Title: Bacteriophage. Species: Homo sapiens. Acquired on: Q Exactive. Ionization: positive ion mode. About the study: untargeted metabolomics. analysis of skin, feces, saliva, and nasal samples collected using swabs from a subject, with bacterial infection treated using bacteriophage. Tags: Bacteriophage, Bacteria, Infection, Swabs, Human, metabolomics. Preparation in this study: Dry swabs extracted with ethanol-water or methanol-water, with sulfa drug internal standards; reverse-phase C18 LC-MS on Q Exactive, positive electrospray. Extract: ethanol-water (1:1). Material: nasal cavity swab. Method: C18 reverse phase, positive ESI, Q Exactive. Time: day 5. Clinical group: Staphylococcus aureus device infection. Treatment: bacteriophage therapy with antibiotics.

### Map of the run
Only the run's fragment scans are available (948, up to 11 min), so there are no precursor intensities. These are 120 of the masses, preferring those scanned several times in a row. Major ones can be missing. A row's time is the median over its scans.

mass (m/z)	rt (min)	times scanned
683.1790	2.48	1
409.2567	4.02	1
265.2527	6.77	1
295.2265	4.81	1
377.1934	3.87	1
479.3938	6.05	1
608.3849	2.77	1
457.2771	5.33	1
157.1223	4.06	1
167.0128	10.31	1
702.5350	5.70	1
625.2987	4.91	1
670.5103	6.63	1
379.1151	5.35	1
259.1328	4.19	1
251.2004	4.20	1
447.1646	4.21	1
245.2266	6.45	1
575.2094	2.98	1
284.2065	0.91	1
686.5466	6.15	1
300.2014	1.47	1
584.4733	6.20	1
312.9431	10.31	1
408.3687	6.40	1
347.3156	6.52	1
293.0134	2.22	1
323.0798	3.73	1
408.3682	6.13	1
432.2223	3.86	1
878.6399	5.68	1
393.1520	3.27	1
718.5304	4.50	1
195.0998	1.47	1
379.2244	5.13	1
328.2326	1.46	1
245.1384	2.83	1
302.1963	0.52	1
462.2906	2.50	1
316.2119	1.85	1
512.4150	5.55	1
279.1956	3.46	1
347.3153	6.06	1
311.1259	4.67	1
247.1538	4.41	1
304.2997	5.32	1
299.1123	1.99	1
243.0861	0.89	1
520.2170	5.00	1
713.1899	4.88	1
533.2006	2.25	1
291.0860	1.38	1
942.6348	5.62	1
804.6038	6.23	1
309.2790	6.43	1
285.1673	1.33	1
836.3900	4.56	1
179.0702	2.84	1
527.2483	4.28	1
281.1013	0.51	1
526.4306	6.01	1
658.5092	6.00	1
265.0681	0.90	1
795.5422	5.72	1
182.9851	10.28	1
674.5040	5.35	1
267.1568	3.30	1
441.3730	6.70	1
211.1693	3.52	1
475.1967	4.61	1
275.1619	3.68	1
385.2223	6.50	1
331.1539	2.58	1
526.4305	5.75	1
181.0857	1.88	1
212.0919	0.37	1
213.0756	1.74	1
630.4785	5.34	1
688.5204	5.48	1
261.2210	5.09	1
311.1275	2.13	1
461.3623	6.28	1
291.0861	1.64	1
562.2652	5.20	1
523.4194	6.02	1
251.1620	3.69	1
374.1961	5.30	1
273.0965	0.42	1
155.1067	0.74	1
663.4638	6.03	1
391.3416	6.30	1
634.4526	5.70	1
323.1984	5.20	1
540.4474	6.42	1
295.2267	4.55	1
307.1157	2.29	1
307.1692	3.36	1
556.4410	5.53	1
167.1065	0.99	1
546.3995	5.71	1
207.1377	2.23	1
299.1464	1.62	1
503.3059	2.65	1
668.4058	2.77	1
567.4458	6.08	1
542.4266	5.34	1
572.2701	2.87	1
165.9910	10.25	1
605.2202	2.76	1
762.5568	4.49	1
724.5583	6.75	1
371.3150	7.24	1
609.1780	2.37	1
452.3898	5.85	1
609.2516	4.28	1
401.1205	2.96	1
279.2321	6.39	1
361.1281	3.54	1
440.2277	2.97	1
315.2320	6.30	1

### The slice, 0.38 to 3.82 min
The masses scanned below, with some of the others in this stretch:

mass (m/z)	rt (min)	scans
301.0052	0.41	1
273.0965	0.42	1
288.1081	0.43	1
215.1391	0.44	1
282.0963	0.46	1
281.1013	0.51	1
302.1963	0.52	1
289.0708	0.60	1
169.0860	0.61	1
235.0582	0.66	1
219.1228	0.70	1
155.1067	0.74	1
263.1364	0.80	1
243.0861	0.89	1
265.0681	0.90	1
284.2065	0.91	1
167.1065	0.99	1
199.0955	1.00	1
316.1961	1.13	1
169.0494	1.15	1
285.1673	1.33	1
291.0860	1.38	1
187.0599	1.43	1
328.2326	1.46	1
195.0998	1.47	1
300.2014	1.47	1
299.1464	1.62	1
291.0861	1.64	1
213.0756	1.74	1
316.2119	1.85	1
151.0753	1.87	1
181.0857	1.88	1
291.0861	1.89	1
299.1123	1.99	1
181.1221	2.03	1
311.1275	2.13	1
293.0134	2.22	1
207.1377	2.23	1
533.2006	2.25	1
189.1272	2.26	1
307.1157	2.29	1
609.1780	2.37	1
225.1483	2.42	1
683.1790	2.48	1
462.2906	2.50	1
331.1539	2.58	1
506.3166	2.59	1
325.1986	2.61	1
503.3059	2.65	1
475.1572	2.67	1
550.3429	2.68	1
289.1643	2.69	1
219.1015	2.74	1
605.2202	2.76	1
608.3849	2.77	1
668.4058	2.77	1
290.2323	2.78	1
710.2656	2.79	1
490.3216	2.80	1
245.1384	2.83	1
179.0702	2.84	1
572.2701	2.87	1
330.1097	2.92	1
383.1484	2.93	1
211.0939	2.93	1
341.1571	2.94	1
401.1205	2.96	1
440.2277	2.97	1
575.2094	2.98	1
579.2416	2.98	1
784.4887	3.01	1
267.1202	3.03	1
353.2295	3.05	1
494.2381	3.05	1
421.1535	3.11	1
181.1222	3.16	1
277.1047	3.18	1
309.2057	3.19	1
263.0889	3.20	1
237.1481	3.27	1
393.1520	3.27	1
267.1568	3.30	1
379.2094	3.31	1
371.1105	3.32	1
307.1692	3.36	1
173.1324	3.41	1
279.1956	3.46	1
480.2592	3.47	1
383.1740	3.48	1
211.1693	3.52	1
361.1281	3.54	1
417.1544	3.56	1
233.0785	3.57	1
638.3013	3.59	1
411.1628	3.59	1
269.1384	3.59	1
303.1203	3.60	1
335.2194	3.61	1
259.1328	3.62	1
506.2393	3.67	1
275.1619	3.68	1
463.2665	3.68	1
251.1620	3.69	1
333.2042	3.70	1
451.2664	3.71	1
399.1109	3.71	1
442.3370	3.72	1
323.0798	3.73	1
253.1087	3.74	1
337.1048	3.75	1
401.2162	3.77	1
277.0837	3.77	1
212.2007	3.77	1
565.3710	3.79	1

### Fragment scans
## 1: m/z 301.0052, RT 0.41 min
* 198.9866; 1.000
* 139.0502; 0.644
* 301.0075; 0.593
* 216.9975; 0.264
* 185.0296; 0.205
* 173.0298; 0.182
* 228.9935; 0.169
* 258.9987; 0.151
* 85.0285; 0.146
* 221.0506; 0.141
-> Fragments with one fitting formula: 85.0285 C4H5O2+.

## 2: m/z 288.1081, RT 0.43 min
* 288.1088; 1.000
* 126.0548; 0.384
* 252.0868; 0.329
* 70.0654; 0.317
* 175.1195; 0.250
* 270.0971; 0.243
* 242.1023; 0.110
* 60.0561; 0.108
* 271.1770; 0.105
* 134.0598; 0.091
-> Best ion formula, uncertain: C12H18NO7+.
Structure candidates for C12H17NO7 [M+H]+, most likely first:
- Innovanamine, Cc1nccc(O)c1OC1OC(CO)C(O)C(O)C1O 0.13
- other 0.87
Peak assignments:
- 70.0654 = C4H8N+
- 126.0548 = C6H8NO2+
- 134.0598 = C8H8NO+
- 242.1023 = C11H16NO5+
- 252.0868 = C12H14NO5+
- 270.0971 = C12H16NO6+
- 288.1088 = C12H18NO7+ precursor

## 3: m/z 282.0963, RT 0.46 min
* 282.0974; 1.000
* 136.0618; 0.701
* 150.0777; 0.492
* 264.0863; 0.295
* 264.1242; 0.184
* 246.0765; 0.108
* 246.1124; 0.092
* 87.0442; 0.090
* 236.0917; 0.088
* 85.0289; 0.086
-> Mass differences fit H2O to 264.0863, 2 H2O to 246.0765, CH2O2 to 236.0917. Fragments with one fitting formula: 150.0777 C6H8N5+, 136.0618 C5H6N5+, 87.0442 C4H7O2+, 85.0289 C4H5O2+.

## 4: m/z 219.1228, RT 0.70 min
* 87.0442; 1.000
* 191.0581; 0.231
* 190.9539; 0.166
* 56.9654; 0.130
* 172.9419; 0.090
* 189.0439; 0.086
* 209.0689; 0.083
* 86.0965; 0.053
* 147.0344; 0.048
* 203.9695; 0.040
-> Best ion formula, uncertain: C10H19O5+.
Peak assignments:
- 87.0442 = C4H7O2+

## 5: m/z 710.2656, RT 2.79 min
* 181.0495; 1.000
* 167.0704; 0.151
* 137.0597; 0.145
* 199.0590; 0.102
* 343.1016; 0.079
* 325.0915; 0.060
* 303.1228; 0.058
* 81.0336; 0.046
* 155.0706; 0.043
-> Ion C33H44NO16+, likely [M+NH4]+ of C33H40O16; structure open. Likely class: Tannins.
Peak assignments:
- 81.0336 = C5H5O+
- 137.0597 = C8H9O2+
- 155.0706 = C8H11O3+
- 167.0704 = C9H11O3+
- 181.0495 = C9H9O4+
- 303.1228 = C17H19O5+
- 325.0915 = C15H17O8+
- 343.1016 = C15H19O9+

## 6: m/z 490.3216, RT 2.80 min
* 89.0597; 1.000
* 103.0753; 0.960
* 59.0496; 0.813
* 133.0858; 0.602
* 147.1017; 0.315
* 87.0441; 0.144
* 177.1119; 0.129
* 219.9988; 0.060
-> [M+NH4]+ of C21H44O11, probably COCCOCCOCCOCCOCCOCCOCCOCCOCCOCCO. Likely class: Organooxygen compounds.
Structure candidates for C21H44O11 [M+NH4]+, most likely first:
- COCCOCCOCCOCCOCCOCCOCCOCCOCCOCCO 0.73
- other 0.27
Peak assignments:
- 59.0496 = C3H7O+
- 87.0441 = C4H7O2+
- 89.0597 = C4H9O2+
- 103.0753 = C5H11O2+ (piece *CCOCCOC)
- 133.0858 = C6H13O3+
- 147.1017 = C7H15O3+ (piece *CCOCCOCCOC)
- 177.1119 = C8H17O4+

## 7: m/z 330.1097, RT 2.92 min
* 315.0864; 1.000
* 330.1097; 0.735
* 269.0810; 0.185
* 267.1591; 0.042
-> Likely metal adduct ion.

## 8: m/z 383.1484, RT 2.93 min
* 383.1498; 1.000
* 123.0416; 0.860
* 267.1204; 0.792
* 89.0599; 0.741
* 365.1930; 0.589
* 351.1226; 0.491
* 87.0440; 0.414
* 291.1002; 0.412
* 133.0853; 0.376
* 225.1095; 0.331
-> Composition C22H23O6+; not identified further. This scan alone may not settle the call.

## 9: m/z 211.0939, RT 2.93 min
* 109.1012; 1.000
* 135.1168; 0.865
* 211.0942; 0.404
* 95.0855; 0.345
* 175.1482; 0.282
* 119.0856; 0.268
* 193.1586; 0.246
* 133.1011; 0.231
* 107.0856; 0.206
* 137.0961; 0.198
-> Ion C9H16NaO4+, likely [M+Na]+ of C9H16O4; structure open.
Structure candidates for C9H16O4 [M+Na]+, most likely first:
- Azelaic acid, O=C(O)CCCCCCCC(=O)O 0.11
- 4,6-dihydroxy-3,5,7-trimethyloxepan-2-one, CC1OC(=O)C(C)C(O)C(C)C1O 0.04
- other 0.85
Peak assignments:
- 95.0855 = C7H11+
- 107.0856 = C8H11+
- 109.1012 = C8H13+
- 119.0856 = C9H11+
- 137.0961 = C9H13O+
- 211.0942 = C9H16NaO4+ precursor

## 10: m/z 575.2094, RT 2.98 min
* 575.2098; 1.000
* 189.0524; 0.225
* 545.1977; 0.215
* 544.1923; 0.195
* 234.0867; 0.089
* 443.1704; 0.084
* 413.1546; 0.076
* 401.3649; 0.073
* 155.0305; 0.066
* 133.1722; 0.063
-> Ion C27H36NaO12+, likely [M+Na]+ of C27H36O12; structure open.
Structure candidates for C27H36O12 [M+Na]+, most likely first:
- Lyoniside, COc1cc(C2c3c(cc(OC)c(O)c3OC)CC(CO)C2COC2OCC(O)C(O)C2O)cc(OC)c1O 0.17
- Prupaside, COc1cc(CC2COC(c3cc(OC)c(O)c(OC)c3)C2COC2OCC(O)C(O)C2O)cc(OC)c1O 0.05
- COc1cc(C2c3c(cc(OC)c(OC4OCC(O)C(O)C4O)c3OC)CC(CO)C2CO)cc(OC)c1O 0.04
- other 0.74
Peak assignments:
- 155.0305 = C5H8NaO4+
- 189.0524 = C9H10NaO3+
- 234.0867 = C11H15NaO4+•
- 443.1704 = C24H27O8+
- 544.1923 = C26H33NaO11+•
- 545.1977 = C26H34NaO11+
- 575.2098 = C27H36NaO12+ precursor

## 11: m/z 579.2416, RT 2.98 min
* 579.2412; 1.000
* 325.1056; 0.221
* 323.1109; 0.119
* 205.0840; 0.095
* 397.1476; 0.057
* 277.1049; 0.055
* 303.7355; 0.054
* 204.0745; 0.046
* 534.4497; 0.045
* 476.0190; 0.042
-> Best ion formula, uncertain: C27H40NaO12+. This scan alone may not settle the call.
Peak assignments:
- 205.0840 = C10H14NaO3+
- 277.1049 = C13H18NaO5+
- 323.1109 = C14H20NaO7+
- 325.1056 = C17H18NaO5+
- 397.1476 = C17H26NaO9+
- 579.2412 = C27H40NaO12+ precursor

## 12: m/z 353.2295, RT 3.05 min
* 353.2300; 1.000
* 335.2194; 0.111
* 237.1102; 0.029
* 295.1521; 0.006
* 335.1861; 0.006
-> Composition C18H34NaO5+; not identified further.
Peak assignments:
- 237.1102 = C11H18NaO4+
- 295.1521 = C14H24NaO5+
- 335.2194 = C18H32NaO4+
- 353.2300 = C18H34NaO5+ precursor

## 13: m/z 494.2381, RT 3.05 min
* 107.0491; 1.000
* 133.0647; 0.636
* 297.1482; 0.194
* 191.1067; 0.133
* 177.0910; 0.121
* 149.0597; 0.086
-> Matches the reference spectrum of 1,7-bis(4-hydroxyphenyl)-5-[(2R,3R,4S,5S,6R)-3,4,5-trihydroxy-6-(hydroxymethyl)oxan-2-yl]oxyheptan-3-one. Formula C25H32O9, ion [M+NH4]+, structure C(O)C1OC(OC(CCc2ccc(O)cc2)CC(=O)CCc2ccc(O)cc2)C(O)C(O)C1O. Isomers are not excluded. (Phenylpropanoids and polyketides / Diarylheptanoids).
Peak assignments:
- 107.0491 = C7H7O+
- 133.0647 = C9H9O+
- 149.0597 = C9H9O2+
- 177.0910 = C11H13O2+
- 191.1067 = C12H15O2+
- 297.1482 = C19H21O3+

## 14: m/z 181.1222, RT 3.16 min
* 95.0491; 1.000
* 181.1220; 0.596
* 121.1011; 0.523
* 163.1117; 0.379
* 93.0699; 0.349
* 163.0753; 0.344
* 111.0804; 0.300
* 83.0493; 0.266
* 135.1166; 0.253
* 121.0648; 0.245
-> Composition C11H17O2+; not identified further.
Peak assignments:
- 83.0493 = C5H7O+
- 93.0699 = C7H9+
- 95.0491 = C6H7O+
- 111.0804 = C7H11O+
- 121.0648 = C8H9O+
- 121.1011 = C9H13+
- 135.1166 = C10H15+
- 163.1117 = C11H15O+
- 181.1220 = C11H17O2+ precursor

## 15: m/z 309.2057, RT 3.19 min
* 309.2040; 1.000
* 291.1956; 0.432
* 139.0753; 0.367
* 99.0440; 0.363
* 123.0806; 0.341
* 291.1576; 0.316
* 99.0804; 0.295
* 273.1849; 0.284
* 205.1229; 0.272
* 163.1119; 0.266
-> Composition C18H29O4+; not identified further.
Peak assignments:
- 99.0440 = C5H7O2+
- 99.0804 = C6H11O+
- 123.0806 = C8H11O+
- 139.0753 = C8H11O2+
- 163.1119 = C11H15O+
- 205.1229 = C13H17O2+
- 273.1849 = C18H25O2+
- 291.1956 = C18H27O3+
- 309.2040 = C18H29O4+ precursor

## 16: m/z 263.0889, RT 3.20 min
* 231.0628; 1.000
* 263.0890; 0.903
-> Ion C12H16NaO5+, likely [M+Na]+ of C12H16O5; structure open.
Peak assignments:
- 231.0628 = C11H12NaO4+
- 263.0890 = C12H16NaO5+ precursor

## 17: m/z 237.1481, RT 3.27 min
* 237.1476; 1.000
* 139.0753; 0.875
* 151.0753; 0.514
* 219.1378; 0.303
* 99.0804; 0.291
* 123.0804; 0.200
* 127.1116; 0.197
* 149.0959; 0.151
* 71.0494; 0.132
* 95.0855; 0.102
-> Composition C14H21O3+; not identified further.
Peak assignments:
- 71.0494 = C4H7O+
- 95.0855 = C7H11+
- 99.0804 = C6H11O+
- 123.0804 = C8H11O+
- 127.1116 = C8H15O+
- 139.0753 = C8H11O2+
- 149.0959 = C10H13O+
- 151.0753 = C9H11O2+
- 219.1378 = C14H19O2+
- 237.1476 = C14H21O3+ precursor

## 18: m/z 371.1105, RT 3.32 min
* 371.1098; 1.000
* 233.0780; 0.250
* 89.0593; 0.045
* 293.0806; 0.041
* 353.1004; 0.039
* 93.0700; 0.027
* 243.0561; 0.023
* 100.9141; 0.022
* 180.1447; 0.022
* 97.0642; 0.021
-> Ion C18H20NaO7+, likely [M+Na]+ of C18H20O7; structure open.
Peak assignments:
- 89.0593 = C4H9O2+
- 93.0700 = C7H9+
- 97.0642 = C6H9O+
- 233.0780 = C11H14NaO4+
- 293.0806 = C18H13O4+
- 353.1004 = C18H18NaO6+
- 371.1098 = C18H20NaO7+ precursor

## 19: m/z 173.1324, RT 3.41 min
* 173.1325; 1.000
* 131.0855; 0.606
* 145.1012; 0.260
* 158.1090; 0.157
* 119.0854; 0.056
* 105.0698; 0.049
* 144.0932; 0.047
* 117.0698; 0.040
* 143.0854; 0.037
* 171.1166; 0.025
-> Composition C13H17+; not identified further. Possibly formed in the source.
Peak assignments:
- 105.0698 = C8H9+
- 117.0698 = C9H9+
- 119.0854 = C9H11+
- 131.0855 = C10H11+
- 143.0854 = C11H11+
- 145.1012 = C11H13+
- 158.1090 = C12H14+•
- 173.1325 = C13H17+ precursor

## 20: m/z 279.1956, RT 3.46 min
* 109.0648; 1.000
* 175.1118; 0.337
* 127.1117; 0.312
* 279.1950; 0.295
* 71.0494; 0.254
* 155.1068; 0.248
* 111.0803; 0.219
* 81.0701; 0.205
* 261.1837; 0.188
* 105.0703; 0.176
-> Composition C17H27O3+; not identified further.
Peak assignments:
- 71.0494 = C4H7O+
- 81.0701 = C6H9+
- 105.0703 = C8H9+
- 109.0648 = C7H9O+
- 111.0803 = C7H11O+
- 127.1117 = C8H15O+
- 155.1068 = C9H15O2+
- 175.1118 = C12H15O+
- 279.1950 = C17H27O3+ precursor

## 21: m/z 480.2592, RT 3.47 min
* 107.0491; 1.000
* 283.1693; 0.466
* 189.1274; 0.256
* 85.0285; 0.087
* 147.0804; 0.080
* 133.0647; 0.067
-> Putatively 2-[1,7-bis(4-hydroxyphenyl)heptan-3-yloxy]-6-(hydroxymethyl)oxane-3,4,5-triol (C25H34O8, [M+NH4]+): OCC1OC(OC(CCCCc2ccc(O)cc2)CCc2ccc(O)cc2)C(O)C(O)C1O Stereochemistry is not determined. (Phenylpropanoids and polyketides / Diarylheptanoids).
Peak assignments:
- 85.0285 = C4H5O2+
- 107.0491 = C7H7O+
- 133.0647 = C9H9O+
- 147.0804 = C10H11O+
- 189.1274 = C13H17O+
- 283.1693 = C19H23O2+

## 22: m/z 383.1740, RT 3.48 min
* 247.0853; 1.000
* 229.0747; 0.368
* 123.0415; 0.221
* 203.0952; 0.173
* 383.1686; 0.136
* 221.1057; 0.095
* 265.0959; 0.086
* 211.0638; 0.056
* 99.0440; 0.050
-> Candidate ion formulas, none certain: C21H29NaO3P+ 0.16.

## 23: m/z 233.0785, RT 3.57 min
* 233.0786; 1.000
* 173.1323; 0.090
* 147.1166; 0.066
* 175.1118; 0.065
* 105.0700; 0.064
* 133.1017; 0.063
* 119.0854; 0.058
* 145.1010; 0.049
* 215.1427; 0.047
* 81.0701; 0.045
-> Fragments with one fitting formula: 133.1017 C10H13+, 119.0854 C9H11+, 105.0700 C8H9+, 81.0701 C6H9+.

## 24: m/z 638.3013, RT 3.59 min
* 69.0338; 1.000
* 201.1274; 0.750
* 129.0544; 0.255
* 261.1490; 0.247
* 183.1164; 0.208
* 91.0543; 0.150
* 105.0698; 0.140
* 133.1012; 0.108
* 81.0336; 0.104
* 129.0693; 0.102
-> Best ion formula, uncertain: C28H48NO15+.
Peak assignments:
- 69.0338 = C4H5O+
- 81.0336 = C5H5O+
- 91.0543 = C7H7+
- 105.0698 = C8H9+
- 129.0544 = C6H9O3+
- 129.0693 = C10H9+
- 133.1012 = C10H13+
- 183.1164 = C14H15+
- 201.1274 = C14H17O+
- 261.1490 = C16H21O3+

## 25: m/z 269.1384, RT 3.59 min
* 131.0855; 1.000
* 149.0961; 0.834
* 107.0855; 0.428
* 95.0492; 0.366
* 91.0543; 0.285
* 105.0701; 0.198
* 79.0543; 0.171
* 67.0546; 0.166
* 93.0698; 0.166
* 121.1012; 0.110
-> Ion C14H21O5+, likely [M+H]+ of C14H20O5; structure open.
Peak assignments:
- 67.0546 = C5H7+
- 79.0543 = C6H7+
- 91.0543 = C7H7+
- 93.0698 = C7H9+
- 95.0492 = C6H7O+
- 105.0701 = C8H9+
- 107.0855 = C8H11+
- 121.1012 = C9H13+
- 131.0855 = C10H11+
- 149.0961 = C10H13O+

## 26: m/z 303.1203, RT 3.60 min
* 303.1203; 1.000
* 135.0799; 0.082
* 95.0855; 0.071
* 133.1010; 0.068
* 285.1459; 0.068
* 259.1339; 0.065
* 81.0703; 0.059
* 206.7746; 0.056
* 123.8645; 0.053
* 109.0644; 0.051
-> Ion C15H20NaO5+, likely [M+Na]+ of C15H20O5; structure open.

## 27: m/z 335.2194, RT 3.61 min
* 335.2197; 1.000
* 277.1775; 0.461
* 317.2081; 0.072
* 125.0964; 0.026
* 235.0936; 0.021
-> Ion C18H32NaO4+, likely [M+Na]+ of C18H32O4; structure open. This scan alone may not settle the call.
Peak assignments:
- 125.0964 = C8H13O+
- 235.0936 = C11H16NaO4+
- 277.1775 = C15H26NaO3+
- 317.2081 = C18H30NaO3+
- 335.2197 = C18H32NaO4+ precursor

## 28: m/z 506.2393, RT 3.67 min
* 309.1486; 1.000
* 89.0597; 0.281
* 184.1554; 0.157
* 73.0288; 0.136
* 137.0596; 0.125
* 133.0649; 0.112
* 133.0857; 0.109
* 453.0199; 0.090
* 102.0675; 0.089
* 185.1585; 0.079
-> Fragments with one fitting formula: 133.0857 C6H13O3+, 89.0597 C4H9O2+, 73.0288 C3H5O2+. Candidate ion formulas, none certain: C26H36NO9+ 0.18.

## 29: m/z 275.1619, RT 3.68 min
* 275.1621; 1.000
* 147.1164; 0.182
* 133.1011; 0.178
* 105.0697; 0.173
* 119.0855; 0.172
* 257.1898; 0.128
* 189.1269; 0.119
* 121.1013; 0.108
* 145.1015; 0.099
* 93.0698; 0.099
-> Best ion formula, uncertain: C15H24NaO3+. This scan alone may not settle the call.
Peak assignments:
- 93.0698 = C7H9+
- 105.0697 = C8H9+
- 119.0855 = C9H11+
- 121.1013 = C9H13+
- 133.1011 = C10H13+
- 145.1015 = C11H13+
- 147.1164 = C11H15+
- 189.1269 = C13H17O+
- 275.1621 = C15H24NaO3+ precursor

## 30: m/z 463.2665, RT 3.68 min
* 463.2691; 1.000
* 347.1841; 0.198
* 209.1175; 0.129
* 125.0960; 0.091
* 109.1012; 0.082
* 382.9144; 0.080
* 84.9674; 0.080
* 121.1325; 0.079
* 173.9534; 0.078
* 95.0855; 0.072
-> [M+K]+ of C21H44O8, probably PPG (7), CC(O)COC(C)COC(C)COC(C)COC(C)COC(C)COC(C)CO. Likely class: Organooxygen compounds. Another ion of the same compound would help confirm this.
Peak assignments:
- 95.0855 = C7H11+
- 109.1012 = C8H13+
- 125.0960 = C8H13O+
- 209.1175 = C12H17O3+
- 347.1841 = C15H32KO6+
- 463.2691 = C21H44KO8+ precursor

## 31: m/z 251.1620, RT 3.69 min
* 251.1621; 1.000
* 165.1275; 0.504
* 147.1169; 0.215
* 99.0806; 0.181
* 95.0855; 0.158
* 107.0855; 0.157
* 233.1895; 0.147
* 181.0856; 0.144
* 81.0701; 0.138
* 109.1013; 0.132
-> Best ion formula, uncertain: C13H24NaO3+. This scan alone may not settle the call.
Peak assignments:
- 81.0701 = C6H9+
- 95.0855 = C7H11+
- 99.0806 = C6H11O+
- 107.0855 = C8H11+
- 109.1013 = C8H13+
- 147.1169 = C11H15+
- 165.1275 = C11H17O+
- 251.1621 = C13H24NaO3+ precursor

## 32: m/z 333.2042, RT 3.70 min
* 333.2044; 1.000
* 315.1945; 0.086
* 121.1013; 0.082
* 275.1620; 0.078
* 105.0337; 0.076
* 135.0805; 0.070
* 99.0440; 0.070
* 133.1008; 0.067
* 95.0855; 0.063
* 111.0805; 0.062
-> Best ion formula, uncertain: C20H29O4+. This scan alone may not settle the call.
Peak assignments:
- 95.0855 = C7H11+
- 99.0440 = C5H7O2+
- 105.0337 = C7H5O+
- 111.0805 = C7H11O+
- 121.1013 = C9H13+
- 133.1008 = C10H13+
- 135.0805 = C9H11O+
- 315.1945 = C20H27O3+
- 333.2044 = C20H29O4+ precursor

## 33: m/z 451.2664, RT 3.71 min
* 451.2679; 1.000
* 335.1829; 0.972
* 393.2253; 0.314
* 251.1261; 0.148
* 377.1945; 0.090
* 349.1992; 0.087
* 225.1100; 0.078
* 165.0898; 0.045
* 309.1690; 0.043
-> Best ion formula, uncertain: C23H40NaO7+. This scan alone may not settle the call.
Peak assignments:
- 225.1100 = C10H18NaO4+
- 251.1261 = C12H20NaO4+
- 309.1690 = C17H25O5+
- 335.1829 = C17H28NaO5+
- 349.1992 = C18H30NaO5+
- 377.1945 = C19H30NaO6+
- 393.2253 = C20H34NaO6+
- 451.2679 = C23H40NaO7+ precursor

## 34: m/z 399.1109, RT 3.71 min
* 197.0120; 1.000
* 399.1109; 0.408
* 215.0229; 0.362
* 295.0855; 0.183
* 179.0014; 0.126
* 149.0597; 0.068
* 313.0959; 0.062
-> Candidate ion formulas, none certain: C18H23O8S+ 0.44.

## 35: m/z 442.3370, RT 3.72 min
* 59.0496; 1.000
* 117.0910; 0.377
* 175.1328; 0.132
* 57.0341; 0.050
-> Elutes with scan 30, and the two masses fit one molecule, C21H44O8, as [M+K]+ there and [M+NH4]+ here. [M+NH4]+ of C21H44O8, probably PPG (7), CC(O)COC(C)COC(C)COC(C)COC(C)COC(C)COC(C)CO. Likely class: Organooxygen compounds.
Structure candidates for C21H44O8 [M+NH4]+, most likely first:
- PPG (7), CC(O)COC(C)COC(C)COC(C)COC(C)COC(C)COC(C)CO 0.86
- CC(O)COCC(C)OCC(C)OCC(C)OCC(C)OCC(C)OCC(C)O 0.03
- other 0.11
Peak assignments:
- 57.0341 = C3H5O+
- 59.0496 = C3H7O+
- 117.0910 = C6H13O2+
- 175.1328 = C9H19O3+

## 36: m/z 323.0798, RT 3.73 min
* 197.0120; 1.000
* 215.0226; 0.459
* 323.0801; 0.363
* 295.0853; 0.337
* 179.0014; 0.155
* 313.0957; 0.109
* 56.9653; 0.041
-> Likely metal adduct ion.

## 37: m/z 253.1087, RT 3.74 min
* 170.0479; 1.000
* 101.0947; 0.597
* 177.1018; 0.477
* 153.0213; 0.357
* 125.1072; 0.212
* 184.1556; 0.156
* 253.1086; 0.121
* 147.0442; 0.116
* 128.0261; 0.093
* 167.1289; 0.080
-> Fragments with one fitting formula: 125.1072 C7H13N2+. Candidate ion formulas, none certain: C14H13N4O+ 0.38.

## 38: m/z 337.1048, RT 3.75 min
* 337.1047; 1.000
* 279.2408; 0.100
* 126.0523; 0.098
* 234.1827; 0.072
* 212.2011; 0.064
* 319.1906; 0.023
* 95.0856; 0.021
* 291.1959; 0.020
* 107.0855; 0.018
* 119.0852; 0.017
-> Best ion formula, uncertain: C18H18NaO5+. This scan alone may not settle the call.

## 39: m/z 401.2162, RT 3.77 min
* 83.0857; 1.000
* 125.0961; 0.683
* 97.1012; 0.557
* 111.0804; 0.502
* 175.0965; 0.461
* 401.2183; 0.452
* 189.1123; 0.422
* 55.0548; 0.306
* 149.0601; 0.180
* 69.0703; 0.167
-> Best ion formula, uncertain: C20H33O8+.
Peak assignments:
- 55.0548 = C4H7+
- 69.0703 = C5H9+
- 83.0857 = C6H11+
- 97.1012 = C7H13+
- 111.0804 = C7H11O+
- 125.0961 = C8H13O+
- 149.0601 = C9H9O2+
- 175.0965 = C8H15O4+
- 189.1123 = C9H17O4+
- 401.2183 = C20H33O8+ precursor

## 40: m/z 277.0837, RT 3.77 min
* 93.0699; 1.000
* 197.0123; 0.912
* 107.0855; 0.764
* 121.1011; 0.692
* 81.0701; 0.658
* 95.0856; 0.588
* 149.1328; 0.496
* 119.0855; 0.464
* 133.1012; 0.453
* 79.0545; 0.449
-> Fragments with one fitting formula: 133.1012 C10H13+, 121.1011 C9H13+, 119.0855 C9H11+, 107.0855 C8H11+, 95.0856 C7H11+, 93.0699 C7H9+, 81.0701 C6H9+, 79.0545 C6H7+.

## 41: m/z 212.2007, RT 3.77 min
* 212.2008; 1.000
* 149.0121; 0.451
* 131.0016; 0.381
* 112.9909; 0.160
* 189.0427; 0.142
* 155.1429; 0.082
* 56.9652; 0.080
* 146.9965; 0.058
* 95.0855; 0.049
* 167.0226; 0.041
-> Fragments with one fitting formula: 155.1429 C10H19O+, 95.0855 C7H11+.

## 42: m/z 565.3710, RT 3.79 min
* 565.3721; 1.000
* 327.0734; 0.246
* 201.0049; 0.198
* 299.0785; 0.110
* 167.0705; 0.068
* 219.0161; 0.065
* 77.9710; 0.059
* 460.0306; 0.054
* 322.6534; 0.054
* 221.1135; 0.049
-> Best ion formula, uncertain: C32H53O8+. This scan alone may not settle the call.

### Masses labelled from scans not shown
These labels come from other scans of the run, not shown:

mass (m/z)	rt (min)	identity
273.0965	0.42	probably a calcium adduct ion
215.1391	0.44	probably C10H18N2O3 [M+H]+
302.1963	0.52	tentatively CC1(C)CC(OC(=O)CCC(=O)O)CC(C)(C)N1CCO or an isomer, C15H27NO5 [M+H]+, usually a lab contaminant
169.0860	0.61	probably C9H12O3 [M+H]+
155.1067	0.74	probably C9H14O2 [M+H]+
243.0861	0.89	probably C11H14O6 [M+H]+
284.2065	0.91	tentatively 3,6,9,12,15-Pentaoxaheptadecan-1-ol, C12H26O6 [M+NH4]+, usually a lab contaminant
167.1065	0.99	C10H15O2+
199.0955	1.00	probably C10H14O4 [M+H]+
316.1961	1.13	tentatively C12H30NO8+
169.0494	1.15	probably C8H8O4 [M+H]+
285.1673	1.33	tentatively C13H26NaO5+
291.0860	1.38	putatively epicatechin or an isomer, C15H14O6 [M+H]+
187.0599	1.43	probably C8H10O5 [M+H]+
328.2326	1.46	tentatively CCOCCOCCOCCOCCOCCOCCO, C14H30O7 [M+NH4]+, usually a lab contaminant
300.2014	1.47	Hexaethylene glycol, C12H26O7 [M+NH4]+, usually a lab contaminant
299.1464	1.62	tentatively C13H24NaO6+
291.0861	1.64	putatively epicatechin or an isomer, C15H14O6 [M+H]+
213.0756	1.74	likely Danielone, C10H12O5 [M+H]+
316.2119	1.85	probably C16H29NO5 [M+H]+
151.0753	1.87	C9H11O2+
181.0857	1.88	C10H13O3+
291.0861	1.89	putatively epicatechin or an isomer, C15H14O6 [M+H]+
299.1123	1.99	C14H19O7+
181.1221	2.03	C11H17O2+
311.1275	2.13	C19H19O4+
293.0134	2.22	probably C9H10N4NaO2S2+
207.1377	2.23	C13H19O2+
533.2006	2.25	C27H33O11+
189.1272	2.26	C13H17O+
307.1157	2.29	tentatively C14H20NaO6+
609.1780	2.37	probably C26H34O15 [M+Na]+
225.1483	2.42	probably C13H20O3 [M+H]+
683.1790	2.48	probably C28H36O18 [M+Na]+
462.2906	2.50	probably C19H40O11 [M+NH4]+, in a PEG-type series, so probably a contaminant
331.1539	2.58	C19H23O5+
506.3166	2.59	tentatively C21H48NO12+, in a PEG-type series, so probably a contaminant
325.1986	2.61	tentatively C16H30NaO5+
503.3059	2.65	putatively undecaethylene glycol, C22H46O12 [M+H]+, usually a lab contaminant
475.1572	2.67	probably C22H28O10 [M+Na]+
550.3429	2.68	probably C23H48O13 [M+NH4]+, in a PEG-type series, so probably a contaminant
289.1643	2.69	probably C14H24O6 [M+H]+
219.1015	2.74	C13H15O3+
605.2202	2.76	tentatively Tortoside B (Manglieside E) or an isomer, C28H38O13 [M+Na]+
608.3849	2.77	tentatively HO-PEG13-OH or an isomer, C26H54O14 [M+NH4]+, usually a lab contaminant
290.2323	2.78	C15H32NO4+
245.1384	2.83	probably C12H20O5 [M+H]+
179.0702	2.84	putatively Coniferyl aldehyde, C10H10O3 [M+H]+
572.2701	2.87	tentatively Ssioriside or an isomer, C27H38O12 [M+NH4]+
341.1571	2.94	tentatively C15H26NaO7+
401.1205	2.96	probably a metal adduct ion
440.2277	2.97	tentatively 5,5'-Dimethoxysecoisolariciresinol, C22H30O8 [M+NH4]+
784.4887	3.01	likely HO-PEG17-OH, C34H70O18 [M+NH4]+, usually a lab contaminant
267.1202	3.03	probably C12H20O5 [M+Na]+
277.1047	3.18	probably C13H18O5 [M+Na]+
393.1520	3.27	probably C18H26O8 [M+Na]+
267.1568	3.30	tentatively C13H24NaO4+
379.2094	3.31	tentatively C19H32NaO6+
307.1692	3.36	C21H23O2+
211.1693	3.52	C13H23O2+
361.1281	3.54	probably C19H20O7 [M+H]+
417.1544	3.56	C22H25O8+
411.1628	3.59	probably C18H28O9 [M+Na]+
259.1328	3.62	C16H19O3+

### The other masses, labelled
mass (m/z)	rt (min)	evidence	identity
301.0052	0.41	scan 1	no label
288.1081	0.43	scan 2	tentatively C12H18NO7+
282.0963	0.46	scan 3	no label
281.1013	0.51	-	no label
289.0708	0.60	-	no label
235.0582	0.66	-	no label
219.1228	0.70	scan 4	tentatively C10H19O5+
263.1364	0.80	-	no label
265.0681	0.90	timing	probably [M+Na]+ of the molecule that gives 243.0861 (C11H14O6)
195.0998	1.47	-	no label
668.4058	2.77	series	probably an ethoxylated polymer, one of a series 44.026 Da apart in neutral mass
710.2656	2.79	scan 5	probably C33H40O16 [M+NH4]+
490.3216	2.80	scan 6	likely COCCOCCOCCOCCOCCOCCOCCOCCOCCOCCO, C21H44O11 [M+NH4]+, usually a lab contaminant
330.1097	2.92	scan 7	probably a metal adduct ion
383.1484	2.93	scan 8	probably C22H23O6+
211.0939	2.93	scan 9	probably C9H16O4 [M+Na]+
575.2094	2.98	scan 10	probably C27H36O12 [M+Na]+
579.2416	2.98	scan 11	tentatively C27H40NaO12+
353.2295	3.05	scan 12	C18H34NaO5+
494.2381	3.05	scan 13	putatively 1,7-bis(4-hydroxyphenyl)-5-[(2R,3R,4S,5S,6R)-3,4,5-trihydroxy-6-(hydroxymethyl)oxan-2-yl]oxyheptan-3-one or an isomer, C25H32O9 [M+NH4]+
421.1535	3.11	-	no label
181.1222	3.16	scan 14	C11H17O2+
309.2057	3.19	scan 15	C18H29O4+
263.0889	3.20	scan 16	probably C12H16O5 [M+Na]+
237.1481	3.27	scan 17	C14H21O3+
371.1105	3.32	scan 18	probably C18H20O7 [M+Na]+
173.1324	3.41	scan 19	C13H17+
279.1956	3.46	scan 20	C17H27O3+
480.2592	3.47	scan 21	putatively 2-[1,7-bis(4-hydroxyphenyl)heptan-3-yloxy]-6-(hydroxymethyl)oxane-3,4,5-triol or an isomer, C25H34O8 [M+NH4]+
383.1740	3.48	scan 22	no label
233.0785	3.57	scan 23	no label
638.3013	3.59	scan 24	tentatively C28H48NO15+
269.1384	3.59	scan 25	probably C14H20O5 [M+H]+
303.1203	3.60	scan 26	probably C15H20O5 [M+Na]+
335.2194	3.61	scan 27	probably C18H32O4 [M+Na]+
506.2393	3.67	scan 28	no label
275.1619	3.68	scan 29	tentatively C15H24NaO3+
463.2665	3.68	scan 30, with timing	probably [M+K]+ of the molecule that gives 442.3370 (likely PPG (7)), usually a lab contaminant
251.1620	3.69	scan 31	tentatively C13H24NaO3+
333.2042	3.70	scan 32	tentatively C20H29O4+
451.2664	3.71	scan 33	tentatively C23H40NaO7+
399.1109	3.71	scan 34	no label
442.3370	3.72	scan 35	likely PPG (7), C21H44O8 [M+NH4]+, usually a lab contaminant
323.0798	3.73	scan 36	probably a metal adduct ion
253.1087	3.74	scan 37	no label
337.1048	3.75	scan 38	tentatively C18H18NaO5+
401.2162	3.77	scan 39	tentatively C20H33O8+
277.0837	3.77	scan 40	no label
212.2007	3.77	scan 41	no label
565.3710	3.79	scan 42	tentatively C32H53O8+

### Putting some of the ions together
- At 0.89 min, 2 masses probably come from one molecule, C11H14O6: 243.0861 [M+H]+ and 265.0681 [M+Na]+.
- At 3.72 min, 2 masses probably come from one molecule, likely PPG (7) (C21H44O8), usually a lab contaminant: 442.3370 [M+NH4]+ and 463.2665 [M+K]+.